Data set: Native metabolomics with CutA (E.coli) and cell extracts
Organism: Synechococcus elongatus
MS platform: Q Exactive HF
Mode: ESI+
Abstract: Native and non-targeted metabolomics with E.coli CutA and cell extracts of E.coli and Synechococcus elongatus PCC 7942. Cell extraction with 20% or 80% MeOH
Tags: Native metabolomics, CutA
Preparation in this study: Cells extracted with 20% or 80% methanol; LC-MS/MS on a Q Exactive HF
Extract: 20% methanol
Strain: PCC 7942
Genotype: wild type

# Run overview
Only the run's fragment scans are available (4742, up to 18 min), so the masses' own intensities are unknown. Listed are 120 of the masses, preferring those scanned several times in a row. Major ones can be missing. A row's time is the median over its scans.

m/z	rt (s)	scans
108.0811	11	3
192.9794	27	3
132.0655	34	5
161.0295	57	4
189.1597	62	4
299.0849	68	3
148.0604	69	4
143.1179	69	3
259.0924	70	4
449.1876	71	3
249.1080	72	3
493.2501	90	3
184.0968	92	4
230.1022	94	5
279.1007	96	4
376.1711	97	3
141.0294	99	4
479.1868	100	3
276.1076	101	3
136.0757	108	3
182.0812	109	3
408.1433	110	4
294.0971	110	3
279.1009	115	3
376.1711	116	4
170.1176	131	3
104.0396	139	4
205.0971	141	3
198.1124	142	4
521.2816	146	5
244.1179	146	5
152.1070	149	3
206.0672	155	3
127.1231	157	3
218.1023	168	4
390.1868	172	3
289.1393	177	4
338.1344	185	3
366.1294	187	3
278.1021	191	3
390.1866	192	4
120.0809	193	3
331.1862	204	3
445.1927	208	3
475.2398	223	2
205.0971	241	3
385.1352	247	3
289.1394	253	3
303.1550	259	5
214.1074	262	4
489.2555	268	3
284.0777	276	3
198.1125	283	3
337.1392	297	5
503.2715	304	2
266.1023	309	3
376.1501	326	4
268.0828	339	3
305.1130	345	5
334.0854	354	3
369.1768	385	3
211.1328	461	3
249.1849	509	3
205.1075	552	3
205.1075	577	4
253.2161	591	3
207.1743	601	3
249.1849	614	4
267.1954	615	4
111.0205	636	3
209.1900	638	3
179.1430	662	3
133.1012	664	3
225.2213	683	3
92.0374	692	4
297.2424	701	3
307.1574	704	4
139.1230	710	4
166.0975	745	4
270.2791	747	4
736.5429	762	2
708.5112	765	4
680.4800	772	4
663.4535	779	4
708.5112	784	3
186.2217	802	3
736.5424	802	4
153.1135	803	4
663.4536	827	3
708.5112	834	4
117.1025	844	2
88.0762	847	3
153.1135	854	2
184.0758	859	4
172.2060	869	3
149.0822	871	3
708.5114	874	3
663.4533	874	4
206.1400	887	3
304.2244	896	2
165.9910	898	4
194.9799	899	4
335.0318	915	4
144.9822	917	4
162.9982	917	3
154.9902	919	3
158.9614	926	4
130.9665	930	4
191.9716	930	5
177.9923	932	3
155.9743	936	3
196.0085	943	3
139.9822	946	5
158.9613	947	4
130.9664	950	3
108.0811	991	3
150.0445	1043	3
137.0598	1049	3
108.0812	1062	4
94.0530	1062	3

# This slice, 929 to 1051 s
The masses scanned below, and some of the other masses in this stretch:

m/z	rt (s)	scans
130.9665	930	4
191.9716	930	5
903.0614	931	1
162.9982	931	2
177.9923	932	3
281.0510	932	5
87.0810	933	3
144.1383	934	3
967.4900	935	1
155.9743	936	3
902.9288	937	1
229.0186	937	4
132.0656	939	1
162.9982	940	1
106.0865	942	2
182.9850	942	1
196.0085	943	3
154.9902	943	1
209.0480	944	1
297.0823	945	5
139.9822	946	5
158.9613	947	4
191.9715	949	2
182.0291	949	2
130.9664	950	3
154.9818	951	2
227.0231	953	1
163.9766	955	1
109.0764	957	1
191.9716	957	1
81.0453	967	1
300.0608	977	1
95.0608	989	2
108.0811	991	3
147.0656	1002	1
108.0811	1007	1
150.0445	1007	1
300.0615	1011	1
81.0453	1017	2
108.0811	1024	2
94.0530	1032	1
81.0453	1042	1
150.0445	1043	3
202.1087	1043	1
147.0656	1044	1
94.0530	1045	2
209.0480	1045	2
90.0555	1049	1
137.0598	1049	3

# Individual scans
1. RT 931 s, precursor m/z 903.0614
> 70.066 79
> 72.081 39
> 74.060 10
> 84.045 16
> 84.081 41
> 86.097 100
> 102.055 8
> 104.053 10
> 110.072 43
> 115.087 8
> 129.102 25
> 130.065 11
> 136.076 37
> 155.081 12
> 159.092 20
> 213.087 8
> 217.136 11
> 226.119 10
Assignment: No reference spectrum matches. Formula: undetermined. Small ions: 159.092 C10H11N2+, 155.081 C7H11N2O2+, 136.076 C8H10NO+, 130.065 C9H8N+, 129.102 C6H13N2O+, 115.087 C5H11N2O+, 110.072 C5H8N3+, 102.055 C4H8NO2+, 86.097 C5H12N+, 84.081 C5H10N+, 84.045 C4H6NO+, 74.060 C3H8NO+.

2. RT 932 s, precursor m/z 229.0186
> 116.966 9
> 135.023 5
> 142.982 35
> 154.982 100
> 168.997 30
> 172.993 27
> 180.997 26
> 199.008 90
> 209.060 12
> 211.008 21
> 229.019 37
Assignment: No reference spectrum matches. Formula: undetermined. Losses from the precursor: H2O to 211.008, CH2O to 199.008, C2H4O2 to 168.997.

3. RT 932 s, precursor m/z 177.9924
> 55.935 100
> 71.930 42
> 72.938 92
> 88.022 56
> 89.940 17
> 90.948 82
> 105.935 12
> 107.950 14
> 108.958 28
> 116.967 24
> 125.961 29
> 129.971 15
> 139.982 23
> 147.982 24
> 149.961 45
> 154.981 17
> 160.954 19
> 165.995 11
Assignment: Likely inorganic or metal-containing ion.

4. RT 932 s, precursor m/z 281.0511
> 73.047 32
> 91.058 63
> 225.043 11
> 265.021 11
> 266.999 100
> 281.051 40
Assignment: Likely siloxane background ion.

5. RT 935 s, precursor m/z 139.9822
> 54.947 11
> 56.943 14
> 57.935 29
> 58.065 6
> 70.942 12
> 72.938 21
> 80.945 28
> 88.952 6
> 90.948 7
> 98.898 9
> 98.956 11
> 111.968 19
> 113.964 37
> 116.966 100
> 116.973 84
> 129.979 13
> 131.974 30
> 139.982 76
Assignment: Likely inorganic or metal-containing ion.

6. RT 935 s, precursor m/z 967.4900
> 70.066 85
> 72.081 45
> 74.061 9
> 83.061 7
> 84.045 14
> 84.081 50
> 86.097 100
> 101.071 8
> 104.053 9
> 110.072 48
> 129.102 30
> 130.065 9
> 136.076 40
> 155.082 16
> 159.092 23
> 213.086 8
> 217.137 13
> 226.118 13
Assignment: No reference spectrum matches. Formula: undetermined. Small ions: 159.092 C10H11N2+, 155.082 C7H11N2O2+, 136.076 C8H10NO+, 130.065 C9H8N+, 129.102 C6H13N2O+, 110.072 C5H8N3+, 101.071 C4H9N2O+, 86.097 C5H12N+, 84.081 C5H10N+, 84.045 C4H6NO+, 83.061 C4H7N2+, 74.061 C3H8NO+.

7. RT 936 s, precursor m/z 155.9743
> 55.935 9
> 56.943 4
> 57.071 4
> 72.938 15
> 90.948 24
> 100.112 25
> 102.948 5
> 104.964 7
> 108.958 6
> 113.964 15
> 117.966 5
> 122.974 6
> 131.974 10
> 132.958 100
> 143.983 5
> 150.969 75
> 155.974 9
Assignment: Likely inorganic or metal-containing ion.

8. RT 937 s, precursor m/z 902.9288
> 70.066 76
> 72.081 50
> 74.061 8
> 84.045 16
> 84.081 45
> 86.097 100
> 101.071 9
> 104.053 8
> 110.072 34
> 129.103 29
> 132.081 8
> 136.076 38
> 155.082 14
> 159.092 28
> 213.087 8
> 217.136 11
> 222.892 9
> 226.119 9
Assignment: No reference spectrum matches. Formula: undetermined. Small ions: 159.092 C10H11N2+, 155.082 C7H11N2O2+, 136.076 C8H10NO+, 132.081 C9H10N+, 129.103 C6H13N2O+, 110.072 C5H8N3+, 101.071 C4H9N2O+, 86.097 C5H12N+, 84.081 C5H10N+, 84.045 C4H6NO+, 70.066 C4H8N+.

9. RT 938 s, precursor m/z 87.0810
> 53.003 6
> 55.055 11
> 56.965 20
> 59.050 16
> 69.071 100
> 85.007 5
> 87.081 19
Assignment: Ion C5H11O+, likely [M+H]+ of C5H10O; structure open.
Peaks: 87.081 C5H11O+ (precursor); 69.071 C5H9+ loss of H2O; 59.050 C3H7O+ loss of C2H4; 55.055 C4H7+ loss of CH4O
Chance of each structure for C5H10O [M+H]+: 20% Pentanal, CCCCC=O; 6% Cyclopentanol, OC1CCCC1; 5% 1-Penten-3-ol, C=CC(O)CC; 5% Tetrahydropyran, C1CCOCC1; 64% not listed

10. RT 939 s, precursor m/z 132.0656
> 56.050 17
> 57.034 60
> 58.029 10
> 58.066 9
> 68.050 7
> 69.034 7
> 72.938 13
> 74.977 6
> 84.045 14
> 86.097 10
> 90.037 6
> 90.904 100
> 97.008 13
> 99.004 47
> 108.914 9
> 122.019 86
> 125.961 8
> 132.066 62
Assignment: The ion is C5H10NO3+. Some main peaks are unassigned, so the spectrum may be mixed.

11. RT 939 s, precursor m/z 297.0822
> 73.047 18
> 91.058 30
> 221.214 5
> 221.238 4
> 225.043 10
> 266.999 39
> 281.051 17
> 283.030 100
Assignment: Likely iron adduct ion: FeC10H25O4S+.

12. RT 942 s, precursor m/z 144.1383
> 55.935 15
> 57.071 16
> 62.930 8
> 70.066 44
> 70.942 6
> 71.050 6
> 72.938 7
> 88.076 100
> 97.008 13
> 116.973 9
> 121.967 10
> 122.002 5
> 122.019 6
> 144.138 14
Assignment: Ion C8H18NO+, likely [M+H]+ of C8H17NO; structure open.
Peaks: 144.138 C8H18NO+ (precursor); 88.076 C4H10NO+ loss of C4H8; 71.050 C4H7O+ loss of C4H11N; 70.066 C4H8N+ loss of C4H10O; 57.071 C4H9+ loss of C4H9NO

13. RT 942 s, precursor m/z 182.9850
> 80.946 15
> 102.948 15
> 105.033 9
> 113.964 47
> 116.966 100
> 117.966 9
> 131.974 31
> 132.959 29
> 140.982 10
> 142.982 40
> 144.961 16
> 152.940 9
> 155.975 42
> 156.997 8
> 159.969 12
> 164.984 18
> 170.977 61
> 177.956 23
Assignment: Likely inorganic or metal-containing ion.

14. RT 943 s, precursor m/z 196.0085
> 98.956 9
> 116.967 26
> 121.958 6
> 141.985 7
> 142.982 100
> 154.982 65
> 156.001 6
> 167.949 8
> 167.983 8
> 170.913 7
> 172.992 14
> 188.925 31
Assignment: Likely inorganic or metal-containing ion.

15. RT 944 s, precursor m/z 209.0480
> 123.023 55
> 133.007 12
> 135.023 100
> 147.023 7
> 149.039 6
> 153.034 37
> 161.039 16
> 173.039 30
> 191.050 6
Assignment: Likely calcium adduct ion: CaC9H13O3+.

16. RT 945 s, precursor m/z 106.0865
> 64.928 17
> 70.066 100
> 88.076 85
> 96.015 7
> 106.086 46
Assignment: [M+H]+ of C4H11NO2, probably Diethanolamine, OCCNCCO.
Peaks: 106.086 C4H12NO2+ (precursor); 88.076 C4H10NO+ loss of H2O; 70.066 C4H8N+ loss of 2 H2O
Chance of each structure for C4H11NO2 [M+H]+: 87% Diethanolamine, OCCNCCO; 13% not listed

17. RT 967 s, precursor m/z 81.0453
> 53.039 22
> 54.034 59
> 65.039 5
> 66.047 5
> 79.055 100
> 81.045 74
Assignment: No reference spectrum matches. Formula: undetermined. Losses from the precursor: HCN to 54.034.

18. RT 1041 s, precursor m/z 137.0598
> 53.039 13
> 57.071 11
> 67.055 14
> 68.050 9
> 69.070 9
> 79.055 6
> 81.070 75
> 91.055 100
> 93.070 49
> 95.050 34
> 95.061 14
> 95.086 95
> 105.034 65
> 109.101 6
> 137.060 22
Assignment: Ion C8H9O2+, likely [M+H]+ of C8H8O2; structure open.
Peaks: 137.060 C8H9O2+ (precursor); 105.034 C7H5O+ loss of CH4O; 95.050 C6H7O+ loss of C2H2O; 93.070 C7H9+ loss of CO2; 91.055 C7H7+ loss of CH2O2; 81.070 C6H9+ loss of C2O2; 79.055 C6H7+ loss of C2H2O2; 67.055 C5H7+ loss of C3H2O2; 53.039 C4H5+ loss of C4H4O2
Chance of each structure for C8H8O2 [M+H]+: 32% Methyl benzoate, COC(=O)c1ccccc1; 68% not listed

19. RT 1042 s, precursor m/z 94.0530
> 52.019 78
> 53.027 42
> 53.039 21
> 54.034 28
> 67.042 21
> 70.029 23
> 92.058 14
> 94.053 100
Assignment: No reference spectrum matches. Formula: undetermined. Losses from the precursor: HCN to 67.042.

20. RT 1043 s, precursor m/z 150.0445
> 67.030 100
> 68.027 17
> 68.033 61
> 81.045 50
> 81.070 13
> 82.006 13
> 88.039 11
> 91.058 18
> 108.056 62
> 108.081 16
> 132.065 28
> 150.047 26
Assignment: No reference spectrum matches. Formula: undetermined. Small ions: 88.039 C3H6NO2+, 81.045 C4H5N2+.

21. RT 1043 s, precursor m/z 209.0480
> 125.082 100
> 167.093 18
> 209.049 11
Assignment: Likely metal adduct ion. This scan alone may not settle the call.

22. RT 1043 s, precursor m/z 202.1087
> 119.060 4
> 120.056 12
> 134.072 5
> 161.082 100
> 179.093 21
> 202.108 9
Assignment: The ion is C10H12N5+.
Peaks: 202.108 C10H12N5+ (precursor); 161.082 C8H9N4+ loss of C2H3N; 134.072 C7H8N3+ loss of C3H4N2; 120.056 C6H6N3+ loss of C4H6N2; 119.060 C7H7N2+ loss of C3H5N3

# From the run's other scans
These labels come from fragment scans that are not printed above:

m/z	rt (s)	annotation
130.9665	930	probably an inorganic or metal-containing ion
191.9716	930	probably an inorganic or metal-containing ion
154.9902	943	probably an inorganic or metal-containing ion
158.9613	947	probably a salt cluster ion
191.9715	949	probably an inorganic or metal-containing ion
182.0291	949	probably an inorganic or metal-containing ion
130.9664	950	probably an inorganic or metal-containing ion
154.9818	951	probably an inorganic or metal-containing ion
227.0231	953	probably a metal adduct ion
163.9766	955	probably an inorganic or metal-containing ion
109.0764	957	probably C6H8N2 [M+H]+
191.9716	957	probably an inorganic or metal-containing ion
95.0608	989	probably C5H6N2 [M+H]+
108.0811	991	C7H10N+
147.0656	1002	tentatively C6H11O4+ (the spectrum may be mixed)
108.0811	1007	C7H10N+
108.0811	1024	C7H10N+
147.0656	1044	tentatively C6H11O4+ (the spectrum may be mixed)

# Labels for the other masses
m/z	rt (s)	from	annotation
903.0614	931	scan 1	not assigned
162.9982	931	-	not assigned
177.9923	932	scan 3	probably an inorganic or metal-containing ion
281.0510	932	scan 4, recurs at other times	probably a siloxane background ion (perhaps background, or a peak's tail)
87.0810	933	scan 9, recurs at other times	probably C5H10O [M+H]+ (perhaps background, or a peak's tail)
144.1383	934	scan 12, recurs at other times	probably C8H17NO [M+H]+ (perhaps background, or a peak's tail)
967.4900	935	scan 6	not assigned
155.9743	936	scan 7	probably an inorganic or metal-containing ion
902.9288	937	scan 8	not assigned
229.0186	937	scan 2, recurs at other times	not assigned (perhaps background, or a peak's tail)
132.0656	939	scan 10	probably C5H10NO3+ (the spectrum may be mixed)
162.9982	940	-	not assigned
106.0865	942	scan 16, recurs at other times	likely Diethanolamine, C4H11NO2 [M+H]+, usually a lab contaminant (perhaps background, or a peak's tail)
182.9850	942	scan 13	probably an inorganic or metal-containing ion
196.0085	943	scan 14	probably an inorganic or metal-containing ion
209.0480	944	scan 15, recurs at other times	probably a calcium adduct ion (perhaps background, or a peak's tail)
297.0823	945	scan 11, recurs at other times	probably an iron adduct ion (perhaps background, or a peak's tail)
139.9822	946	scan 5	probably an inorganic or metal-containing ion
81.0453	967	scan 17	not assigned
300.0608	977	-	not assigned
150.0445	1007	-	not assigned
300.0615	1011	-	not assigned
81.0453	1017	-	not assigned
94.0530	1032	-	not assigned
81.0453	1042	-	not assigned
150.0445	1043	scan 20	not assigned
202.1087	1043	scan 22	C10H12N5+
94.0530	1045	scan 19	not assigned
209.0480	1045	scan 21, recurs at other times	probably a metal adduct ion (perhaps background, or a peak's tail)
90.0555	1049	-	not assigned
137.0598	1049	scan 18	probably C8H8O2 [M+H]+